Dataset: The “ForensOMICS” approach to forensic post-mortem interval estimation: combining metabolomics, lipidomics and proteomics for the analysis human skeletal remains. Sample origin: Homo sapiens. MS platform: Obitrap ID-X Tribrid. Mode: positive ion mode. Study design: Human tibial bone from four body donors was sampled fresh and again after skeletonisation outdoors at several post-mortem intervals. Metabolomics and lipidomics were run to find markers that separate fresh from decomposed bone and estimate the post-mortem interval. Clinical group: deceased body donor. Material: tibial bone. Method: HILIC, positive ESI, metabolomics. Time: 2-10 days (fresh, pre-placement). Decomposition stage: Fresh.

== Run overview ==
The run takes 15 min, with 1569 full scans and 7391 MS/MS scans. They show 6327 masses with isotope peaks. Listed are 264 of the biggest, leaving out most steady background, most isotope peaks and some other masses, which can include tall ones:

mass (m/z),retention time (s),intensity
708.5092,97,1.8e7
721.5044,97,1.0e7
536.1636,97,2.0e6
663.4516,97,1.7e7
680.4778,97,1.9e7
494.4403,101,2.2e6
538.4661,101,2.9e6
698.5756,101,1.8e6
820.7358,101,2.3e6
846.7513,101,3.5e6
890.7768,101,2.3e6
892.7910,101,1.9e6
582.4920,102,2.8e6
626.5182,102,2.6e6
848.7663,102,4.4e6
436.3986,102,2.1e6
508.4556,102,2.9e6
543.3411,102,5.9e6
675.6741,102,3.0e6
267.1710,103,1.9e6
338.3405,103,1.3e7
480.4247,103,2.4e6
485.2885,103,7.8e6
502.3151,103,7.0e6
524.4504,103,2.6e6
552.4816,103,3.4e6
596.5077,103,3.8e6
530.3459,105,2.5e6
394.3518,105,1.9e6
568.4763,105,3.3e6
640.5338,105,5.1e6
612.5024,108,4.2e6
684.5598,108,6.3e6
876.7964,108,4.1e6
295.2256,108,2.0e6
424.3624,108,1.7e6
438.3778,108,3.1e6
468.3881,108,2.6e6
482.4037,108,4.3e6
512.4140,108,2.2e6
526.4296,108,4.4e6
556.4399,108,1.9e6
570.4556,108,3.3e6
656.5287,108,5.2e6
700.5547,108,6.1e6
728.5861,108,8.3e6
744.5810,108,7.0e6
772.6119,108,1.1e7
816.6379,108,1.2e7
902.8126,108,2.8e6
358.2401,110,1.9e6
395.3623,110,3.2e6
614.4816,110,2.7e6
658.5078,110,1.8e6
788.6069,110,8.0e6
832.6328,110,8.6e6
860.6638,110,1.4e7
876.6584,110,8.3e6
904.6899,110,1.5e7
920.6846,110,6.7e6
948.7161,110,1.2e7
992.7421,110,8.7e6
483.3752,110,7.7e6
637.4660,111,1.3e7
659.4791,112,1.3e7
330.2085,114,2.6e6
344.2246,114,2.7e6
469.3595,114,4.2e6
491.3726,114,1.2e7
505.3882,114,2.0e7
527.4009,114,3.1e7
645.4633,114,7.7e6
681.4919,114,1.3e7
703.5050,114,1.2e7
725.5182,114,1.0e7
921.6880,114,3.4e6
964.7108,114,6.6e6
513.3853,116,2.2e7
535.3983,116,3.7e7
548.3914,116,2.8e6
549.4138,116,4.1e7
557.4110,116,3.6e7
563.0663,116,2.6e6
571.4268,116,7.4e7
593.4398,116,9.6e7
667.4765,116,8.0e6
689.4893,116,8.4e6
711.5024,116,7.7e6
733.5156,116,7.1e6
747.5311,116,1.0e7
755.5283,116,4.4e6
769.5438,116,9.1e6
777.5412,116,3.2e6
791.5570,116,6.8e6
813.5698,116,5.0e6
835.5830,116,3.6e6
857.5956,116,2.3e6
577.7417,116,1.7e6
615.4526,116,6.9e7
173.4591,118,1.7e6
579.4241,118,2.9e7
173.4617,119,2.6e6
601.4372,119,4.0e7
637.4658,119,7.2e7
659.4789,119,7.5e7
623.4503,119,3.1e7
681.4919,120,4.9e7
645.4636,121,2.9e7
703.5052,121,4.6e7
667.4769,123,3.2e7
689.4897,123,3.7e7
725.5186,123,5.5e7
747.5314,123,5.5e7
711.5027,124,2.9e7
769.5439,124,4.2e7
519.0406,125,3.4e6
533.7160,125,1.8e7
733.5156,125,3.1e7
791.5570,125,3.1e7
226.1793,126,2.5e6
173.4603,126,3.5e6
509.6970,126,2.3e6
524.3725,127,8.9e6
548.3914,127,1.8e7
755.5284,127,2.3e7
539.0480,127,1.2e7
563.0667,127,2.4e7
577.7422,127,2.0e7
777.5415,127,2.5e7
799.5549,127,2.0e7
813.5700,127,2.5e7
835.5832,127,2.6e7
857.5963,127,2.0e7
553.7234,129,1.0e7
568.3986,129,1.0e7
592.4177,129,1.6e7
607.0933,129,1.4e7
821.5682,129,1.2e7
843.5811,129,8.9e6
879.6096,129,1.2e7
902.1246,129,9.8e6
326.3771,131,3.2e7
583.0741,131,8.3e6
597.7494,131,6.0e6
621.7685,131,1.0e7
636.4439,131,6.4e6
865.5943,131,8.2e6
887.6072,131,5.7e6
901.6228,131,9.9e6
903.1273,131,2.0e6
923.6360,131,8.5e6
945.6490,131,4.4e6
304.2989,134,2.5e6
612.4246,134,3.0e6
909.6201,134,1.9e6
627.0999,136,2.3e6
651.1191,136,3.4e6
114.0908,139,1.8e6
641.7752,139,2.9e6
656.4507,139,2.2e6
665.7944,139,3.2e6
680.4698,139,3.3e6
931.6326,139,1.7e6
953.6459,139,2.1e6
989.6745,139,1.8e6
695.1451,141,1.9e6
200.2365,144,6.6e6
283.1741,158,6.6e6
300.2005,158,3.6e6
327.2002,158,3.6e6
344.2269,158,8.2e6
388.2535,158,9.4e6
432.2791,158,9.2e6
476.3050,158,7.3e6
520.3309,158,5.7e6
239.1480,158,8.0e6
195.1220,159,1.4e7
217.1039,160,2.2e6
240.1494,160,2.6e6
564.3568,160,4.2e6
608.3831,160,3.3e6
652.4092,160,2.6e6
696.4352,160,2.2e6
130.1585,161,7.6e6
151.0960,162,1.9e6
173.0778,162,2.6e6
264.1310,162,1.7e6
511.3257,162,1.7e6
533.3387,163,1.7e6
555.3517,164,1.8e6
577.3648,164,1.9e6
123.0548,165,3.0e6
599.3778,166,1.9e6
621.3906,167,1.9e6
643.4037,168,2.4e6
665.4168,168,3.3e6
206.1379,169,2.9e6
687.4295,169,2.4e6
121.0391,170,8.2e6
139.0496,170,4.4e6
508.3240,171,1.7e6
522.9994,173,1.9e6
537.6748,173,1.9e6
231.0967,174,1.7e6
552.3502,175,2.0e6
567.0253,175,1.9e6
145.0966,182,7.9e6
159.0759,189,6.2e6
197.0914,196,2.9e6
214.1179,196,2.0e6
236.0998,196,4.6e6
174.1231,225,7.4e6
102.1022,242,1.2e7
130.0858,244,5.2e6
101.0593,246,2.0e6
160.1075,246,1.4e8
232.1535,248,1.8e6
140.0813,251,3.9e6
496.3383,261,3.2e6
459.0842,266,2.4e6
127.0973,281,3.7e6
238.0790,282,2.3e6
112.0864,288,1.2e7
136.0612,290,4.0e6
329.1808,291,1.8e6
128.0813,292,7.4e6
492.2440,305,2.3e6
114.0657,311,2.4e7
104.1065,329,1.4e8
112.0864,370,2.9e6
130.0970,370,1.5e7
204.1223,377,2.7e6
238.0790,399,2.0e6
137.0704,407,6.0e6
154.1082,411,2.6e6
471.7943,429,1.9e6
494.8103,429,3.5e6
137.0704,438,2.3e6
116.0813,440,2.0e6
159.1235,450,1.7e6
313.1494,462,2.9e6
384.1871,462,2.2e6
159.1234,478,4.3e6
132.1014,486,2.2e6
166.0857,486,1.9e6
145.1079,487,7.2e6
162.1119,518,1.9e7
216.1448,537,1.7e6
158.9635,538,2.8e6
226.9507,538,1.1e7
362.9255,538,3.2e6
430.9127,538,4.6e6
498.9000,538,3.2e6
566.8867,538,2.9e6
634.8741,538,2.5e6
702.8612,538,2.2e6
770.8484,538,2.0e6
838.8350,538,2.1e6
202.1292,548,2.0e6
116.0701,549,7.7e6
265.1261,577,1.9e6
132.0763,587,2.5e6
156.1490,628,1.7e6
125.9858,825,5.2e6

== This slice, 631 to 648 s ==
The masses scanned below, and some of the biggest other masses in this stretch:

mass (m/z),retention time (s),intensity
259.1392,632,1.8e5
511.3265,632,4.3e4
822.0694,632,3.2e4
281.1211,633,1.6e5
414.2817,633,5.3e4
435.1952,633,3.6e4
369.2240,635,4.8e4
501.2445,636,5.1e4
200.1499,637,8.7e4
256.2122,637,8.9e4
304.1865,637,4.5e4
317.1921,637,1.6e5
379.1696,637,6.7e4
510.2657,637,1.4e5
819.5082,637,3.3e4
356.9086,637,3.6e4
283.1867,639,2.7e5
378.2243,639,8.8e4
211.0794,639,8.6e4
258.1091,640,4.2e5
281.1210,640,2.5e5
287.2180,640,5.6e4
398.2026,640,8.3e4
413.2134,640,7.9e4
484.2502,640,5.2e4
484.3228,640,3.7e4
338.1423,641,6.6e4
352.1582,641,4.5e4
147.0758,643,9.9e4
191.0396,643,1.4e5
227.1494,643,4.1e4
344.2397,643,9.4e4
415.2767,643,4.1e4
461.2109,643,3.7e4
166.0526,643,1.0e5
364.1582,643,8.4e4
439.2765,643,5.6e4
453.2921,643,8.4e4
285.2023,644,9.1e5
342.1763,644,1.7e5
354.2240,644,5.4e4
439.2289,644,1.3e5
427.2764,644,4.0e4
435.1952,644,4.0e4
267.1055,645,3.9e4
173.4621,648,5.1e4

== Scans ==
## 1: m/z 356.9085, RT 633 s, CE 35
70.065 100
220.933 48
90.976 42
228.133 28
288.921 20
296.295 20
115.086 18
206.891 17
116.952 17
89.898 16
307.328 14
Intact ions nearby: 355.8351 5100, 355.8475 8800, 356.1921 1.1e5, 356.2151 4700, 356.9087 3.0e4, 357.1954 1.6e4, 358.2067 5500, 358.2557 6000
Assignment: No annotation.

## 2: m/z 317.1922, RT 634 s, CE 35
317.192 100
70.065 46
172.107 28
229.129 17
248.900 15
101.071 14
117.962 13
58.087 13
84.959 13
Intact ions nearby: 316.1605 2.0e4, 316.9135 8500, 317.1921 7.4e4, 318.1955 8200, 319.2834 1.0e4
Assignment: Likely formula C12H24N6O4 ([M+H]+, ion C12H25N6O4+). A better scan would help confirm this.
Assigned peaks: m/z 70.065 C4H8N+; m/z 101.071 C4H9N2O+; m/z 172.107 C7H14N3O2+; m/z 229.129 C9H17N4O3+ loss of C3H8N2O; m/z 317.192 C12H25N6O4+ (precursor)

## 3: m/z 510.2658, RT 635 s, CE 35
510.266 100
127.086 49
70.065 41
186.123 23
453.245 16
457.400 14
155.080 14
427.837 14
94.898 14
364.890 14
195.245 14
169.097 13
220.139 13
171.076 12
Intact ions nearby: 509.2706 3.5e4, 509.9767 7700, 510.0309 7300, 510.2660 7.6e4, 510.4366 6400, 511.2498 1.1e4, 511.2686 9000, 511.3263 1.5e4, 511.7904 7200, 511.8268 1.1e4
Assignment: No confident match or formula.

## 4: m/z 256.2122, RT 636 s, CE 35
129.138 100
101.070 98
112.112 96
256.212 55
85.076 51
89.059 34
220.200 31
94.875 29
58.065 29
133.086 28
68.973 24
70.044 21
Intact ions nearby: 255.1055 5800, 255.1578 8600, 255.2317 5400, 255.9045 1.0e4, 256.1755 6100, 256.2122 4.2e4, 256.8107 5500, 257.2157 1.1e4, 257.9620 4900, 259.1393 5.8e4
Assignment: Not annotated.

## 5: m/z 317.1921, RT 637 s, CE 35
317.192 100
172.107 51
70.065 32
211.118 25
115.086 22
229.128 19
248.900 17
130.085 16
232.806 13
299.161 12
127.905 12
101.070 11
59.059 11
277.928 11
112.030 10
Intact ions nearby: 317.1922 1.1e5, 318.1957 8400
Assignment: Likely formula C12H24N6O4 ([M+H]+, ion C12H25N6O4+). A better scan would help confirm this.
Assigned peaks: m/z 70.065 C4H8N+; m/z 101.070 C4H9N2O+; m/z 115.086 C5H11N2O+; m/z 130.085 C6H12NO2+; m/z 172.107 C7H14N3O2+; m/z 211.118 C9H15N4O2+; m/z 229.128 C9H17N4O3+ loss of C3H8N2O; m/z 317.192 C12H25N6O4+ (precursor)

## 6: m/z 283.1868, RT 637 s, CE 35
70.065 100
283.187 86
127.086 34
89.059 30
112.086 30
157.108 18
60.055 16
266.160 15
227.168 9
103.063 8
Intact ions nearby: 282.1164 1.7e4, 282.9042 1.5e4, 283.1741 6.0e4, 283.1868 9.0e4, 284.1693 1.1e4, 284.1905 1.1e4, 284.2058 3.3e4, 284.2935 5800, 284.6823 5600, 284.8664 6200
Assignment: Likely formula C12H22N6O2 ([M+H]+, ion C12H23N6O2+). Likely class: Carboxylic acids and derivatives.
Assigned peaks: m/z 70.065 C4H8N+; m/z 112.086 C5H10N3+; m/z 127.086 C6H11N2O+; m/z 157.108 C6H13N4O+; m/z 266.160 C12H20N5O2+ loss of NH3; m/z 283.187 C12H23N6O2+ (precursor)

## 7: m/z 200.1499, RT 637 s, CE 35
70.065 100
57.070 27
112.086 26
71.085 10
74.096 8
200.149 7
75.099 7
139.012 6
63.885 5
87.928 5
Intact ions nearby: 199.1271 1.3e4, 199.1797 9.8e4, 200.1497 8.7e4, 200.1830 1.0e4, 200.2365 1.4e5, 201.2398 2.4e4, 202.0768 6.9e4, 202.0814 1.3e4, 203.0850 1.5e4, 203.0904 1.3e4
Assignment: Unknown. The spectrum may be mixed.

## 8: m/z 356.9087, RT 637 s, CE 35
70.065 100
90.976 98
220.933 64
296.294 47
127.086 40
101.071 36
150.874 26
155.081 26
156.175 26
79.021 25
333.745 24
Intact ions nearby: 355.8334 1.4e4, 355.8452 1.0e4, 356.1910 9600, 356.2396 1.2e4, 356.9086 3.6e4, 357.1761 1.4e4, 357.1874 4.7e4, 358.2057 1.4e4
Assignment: No annotation. The spectrum may be mixed.

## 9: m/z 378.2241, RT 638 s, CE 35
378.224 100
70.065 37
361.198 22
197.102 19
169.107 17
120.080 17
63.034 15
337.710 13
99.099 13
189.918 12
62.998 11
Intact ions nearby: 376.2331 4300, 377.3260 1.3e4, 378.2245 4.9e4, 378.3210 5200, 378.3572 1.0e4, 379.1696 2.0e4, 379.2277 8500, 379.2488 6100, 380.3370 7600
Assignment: Likely formula C17H27N7O3 ([M+H]+, ion C17H28N7O3+). A better scan would help confirm this.
Chance of each structure for C17H27N7O3 [M+H]+: N=C(N)NCCCC(N)C(=O)NCC(=O)NC(Cc1ccccc1)C(N)=O (in silico): 0.11; something else: 0.89
Assigned peaks: m/z 70.065 C4H8N+; m/z 120.080 C8H10N+; m/z 169.107 C7H13N4O+; m/z 197.102 C8H13N4O2+; m/z 378.224 C17H28N7O3+ (precursor)

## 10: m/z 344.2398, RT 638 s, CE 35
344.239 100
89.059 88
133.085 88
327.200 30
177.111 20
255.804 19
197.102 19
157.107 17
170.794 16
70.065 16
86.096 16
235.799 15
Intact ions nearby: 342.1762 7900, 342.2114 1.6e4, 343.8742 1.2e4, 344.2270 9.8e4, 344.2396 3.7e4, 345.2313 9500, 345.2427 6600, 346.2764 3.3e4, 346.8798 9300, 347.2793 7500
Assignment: No confident match or formula. The spectrum may be mixed.

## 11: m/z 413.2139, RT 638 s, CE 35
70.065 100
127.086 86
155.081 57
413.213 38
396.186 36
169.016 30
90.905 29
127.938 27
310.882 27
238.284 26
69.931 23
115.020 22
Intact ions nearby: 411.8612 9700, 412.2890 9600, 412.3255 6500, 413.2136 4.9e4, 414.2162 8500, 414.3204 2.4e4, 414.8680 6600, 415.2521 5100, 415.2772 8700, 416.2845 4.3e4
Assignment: Ion formula probably C17H29N6O6+. A better scan would help confirm this.
Chance of each structure for C17H28N6O6 [M+H]+: CC(=O)NCC(=O)NC(C)C(=O)NC(CCC(N)=O)C(=O)N1CCCC1C(N)=O (in silico): 0.10; CC(=O)NC(CCC(N)=O)C(=O)N1CCCC1C(=O)NC(CCC(N)=O)C(N)=O (in silico): 0.03; something else: 0.87
Assigned peaks: m/z 70.065 C4H8N+; m/z 127.086 C6H11N2O+; m/z 155.081 C7H11N2O2+; m/z 396.186 C17H26N5O6+ loss of NH3; m/z 413.213 C17H29N6O6+ (precursor)

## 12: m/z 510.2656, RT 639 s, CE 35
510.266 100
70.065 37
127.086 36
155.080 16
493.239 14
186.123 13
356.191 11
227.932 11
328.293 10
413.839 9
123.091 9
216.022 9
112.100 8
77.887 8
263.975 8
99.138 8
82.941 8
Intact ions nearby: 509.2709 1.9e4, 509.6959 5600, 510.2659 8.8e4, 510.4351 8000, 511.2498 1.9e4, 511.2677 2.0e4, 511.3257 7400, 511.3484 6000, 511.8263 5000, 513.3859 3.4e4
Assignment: Precursor loses NH3 to 493.239.

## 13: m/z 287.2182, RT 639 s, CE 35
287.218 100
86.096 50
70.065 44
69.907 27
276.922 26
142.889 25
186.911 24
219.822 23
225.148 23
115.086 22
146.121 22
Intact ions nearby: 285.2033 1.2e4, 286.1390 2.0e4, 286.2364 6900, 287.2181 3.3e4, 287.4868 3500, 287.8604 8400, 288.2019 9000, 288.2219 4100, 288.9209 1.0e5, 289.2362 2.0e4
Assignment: Ion formula probably C12H27N6O2+. A better scan would help confirm this.

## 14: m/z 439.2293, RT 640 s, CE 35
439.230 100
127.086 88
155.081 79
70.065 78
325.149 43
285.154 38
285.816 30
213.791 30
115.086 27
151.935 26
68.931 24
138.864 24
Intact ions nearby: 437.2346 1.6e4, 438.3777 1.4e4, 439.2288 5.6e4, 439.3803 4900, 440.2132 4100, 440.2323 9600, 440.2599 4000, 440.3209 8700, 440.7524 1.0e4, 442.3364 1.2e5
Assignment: Ion formula probably C19H31N6O6+. This ion alone may not settle the call.
Assigned peaks: m/z 70.065 C4H8N+; m/z 115.086 C5H11N2O+; m/z 127.086 C6H11N2O+; m/z 155.081 C7H11N2O2+; m/z 285.154 C12H21N4O4+; m/z 325.149 C14H21N4O5+; m/z 439.230 C19H31N6O6+ (precursor)

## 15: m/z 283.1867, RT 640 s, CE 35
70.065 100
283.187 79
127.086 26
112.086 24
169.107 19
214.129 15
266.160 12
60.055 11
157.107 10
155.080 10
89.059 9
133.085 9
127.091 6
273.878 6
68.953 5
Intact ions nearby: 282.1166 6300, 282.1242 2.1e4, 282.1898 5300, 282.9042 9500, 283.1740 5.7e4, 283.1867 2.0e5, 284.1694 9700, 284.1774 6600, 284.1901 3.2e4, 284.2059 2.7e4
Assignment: Likely formula C12H22N6O2 ([M+H]+, ion C12H23N6O2+). Likely class: Carboxylic acids and derivatives.
Assigned peaks: m/z 70.065 C4H8N+; m/z 112.086 C5H10N3+; m/z 127.086 C6H11N2O+; m/z 155.080 C7H11N2O2+; m/z 157.107 C6H13N4O+; m/z 169.107 C7H13N4O+; m/z 214.129 C8H16N5O2+ loss of C4H7N; m/z 266.160 C12H20N5O2+ loss of NH3; m/z 283.187 C12H23N6O2+ (precursor)

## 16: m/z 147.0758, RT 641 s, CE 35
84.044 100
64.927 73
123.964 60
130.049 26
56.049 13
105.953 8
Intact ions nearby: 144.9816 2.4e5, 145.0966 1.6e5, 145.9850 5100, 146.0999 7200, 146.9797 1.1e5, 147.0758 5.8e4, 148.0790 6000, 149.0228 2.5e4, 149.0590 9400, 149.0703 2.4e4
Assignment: Likely Glutamine, NC(=O)CCC(N)C(=O)O (C5H10N2O3, [M+H]+). Likely class: Carboxylic acids and derivatives. The spectrum may be mixed.
Chance of each structure for C5H10N2O3 [M+H]+: Glutamine, NC(=O)CCC(N)C(=O)O: 0.81; something else: 0.19
Assigned peaks: m/z 56.049 C3H6N+ loss of C2H5NO3; m/z 84.044 C4H6NO+ loss of CH5NO2; m/z 130.049 C5H8NO3+ loss of NH3

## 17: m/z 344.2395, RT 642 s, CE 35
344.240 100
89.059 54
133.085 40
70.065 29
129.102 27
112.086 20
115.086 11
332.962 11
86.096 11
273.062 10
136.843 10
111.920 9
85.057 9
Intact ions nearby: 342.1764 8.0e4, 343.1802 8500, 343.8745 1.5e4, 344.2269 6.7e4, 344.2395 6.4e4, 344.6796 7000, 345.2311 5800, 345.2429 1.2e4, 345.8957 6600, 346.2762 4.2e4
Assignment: Unassigned. The spectrum may be mixed.

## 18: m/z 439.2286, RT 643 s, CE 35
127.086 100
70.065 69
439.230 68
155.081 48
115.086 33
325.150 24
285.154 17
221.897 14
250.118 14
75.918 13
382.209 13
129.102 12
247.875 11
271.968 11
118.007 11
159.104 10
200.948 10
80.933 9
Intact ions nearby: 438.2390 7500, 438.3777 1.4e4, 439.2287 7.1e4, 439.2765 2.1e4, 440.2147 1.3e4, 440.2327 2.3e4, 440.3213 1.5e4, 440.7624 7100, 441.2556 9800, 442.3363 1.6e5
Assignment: No annotation.

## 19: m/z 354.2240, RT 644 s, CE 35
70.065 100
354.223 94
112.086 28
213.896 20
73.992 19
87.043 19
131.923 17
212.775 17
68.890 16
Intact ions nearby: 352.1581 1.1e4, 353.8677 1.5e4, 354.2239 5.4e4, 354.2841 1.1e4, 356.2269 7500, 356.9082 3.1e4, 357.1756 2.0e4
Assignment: Not annotated.

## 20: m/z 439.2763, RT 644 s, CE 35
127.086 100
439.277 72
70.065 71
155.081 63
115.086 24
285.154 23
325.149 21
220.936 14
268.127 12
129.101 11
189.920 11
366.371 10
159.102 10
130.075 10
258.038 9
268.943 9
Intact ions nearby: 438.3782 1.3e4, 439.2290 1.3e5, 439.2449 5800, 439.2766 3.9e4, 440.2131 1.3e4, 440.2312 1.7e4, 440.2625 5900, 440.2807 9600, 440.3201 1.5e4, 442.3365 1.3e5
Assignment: No confident match or formula. The spectrum may be mixed.

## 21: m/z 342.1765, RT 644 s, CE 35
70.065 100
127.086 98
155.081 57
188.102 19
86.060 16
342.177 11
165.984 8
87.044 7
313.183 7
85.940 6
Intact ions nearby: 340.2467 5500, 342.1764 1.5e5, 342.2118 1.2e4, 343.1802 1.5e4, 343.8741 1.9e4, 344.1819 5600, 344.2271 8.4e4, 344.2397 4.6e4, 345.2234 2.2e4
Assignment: Unassigned.

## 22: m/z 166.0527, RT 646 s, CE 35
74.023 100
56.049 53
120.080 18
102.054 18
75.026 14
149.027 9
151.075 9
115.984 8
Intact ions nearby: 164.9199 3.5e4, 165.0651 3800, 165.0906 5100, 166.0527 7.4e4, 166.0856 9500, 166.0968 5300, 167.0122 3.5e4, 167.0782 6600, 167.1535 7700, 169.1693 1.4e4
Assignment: Level 2: Methionine sulfoxide | C5H11NO3S | [M+H]+ | CS(=O)CCC(N)C(=O)O. (Organic acids and derivatives > Carboxylic acids and derivatives).
Assigned peaks: m/z 56.049 C3H6N+; m/z 74.023 C2H4NO2+ loss of C3H8OS; m/z 102.054 C4H8NO2+ loss of CH4OS; m/z 149.027 C5H9O3S+ loss of NH3

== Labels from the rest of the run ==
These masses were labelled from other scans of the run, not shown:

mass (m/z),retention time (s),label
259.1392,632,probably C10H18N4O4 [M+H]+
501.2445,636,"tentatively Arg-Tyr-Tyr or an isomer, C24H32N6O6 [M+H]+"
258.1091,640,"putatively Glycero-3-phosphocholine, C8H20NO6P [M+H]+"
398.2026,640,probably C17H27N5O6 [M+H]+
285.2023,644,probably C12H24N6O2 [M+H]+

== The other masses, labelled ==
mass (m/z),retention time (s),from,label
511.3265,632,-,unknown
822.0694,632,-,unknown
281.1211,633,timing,probably [M+Na]+ of the molecule that gives 259.1392 (C10H18N4O4)
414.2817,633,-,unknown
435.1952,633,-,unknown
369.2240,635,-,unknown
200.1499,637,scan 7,unknown
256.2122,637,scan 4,unknown
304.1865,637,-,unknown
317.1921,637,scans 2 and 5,probably C12H24N6O4 [M+H]+
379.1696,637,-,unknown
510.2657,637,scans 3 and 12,unknown
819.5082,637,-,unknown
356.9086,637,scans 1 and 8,unknown
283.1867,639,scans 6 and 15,probably C12H22N6O2 [M+H]+
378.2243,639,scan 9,probably C17H27N7O3 [M+H]+
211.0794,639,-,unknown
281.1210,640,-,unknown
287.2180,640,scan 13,tentatively C12H27N6O2+
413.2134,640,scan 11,tentatively C17H29N6O6+
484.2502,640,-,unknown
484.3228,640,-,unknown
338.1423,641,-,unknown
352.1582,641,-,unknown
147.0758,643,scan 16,"likely Glutamine, C5H10N2O3 [M+H]+ (the spectrum may be mixed)"
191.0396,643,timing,probably [M+2Na-H]+ of the molecule that gives 147.0758 (likely Glutamine)
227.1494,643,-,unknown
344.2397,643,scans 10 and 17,unknown
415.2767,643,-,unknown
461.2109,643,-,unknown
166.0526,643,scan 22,"putatively Methionine sulfoxide, C5H11NO3S [M+H]+"
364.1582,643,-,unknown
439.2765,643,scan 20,unknown
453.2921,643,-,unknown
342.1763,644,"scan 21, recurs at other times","unknown (perhaps background, or a peak's tail)"
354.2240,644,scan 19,unknown
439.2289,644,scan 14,tentatively C19H31N6O6+
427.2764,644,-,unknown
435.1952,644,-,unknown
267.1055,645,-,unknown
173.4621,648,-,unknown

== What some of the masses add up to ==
- At 632 s, 2 masses probably come from one molecule, C10H18N4O4: 259.1392 [M+H]+ and 281.1211 [M+Na]+.
- At 643 s, 2 masses probably come from one molecule, likely Glutamine (C5H10N2O3): 147.0758 [M+H]+ and 191.0396 [M+2Na-H]+.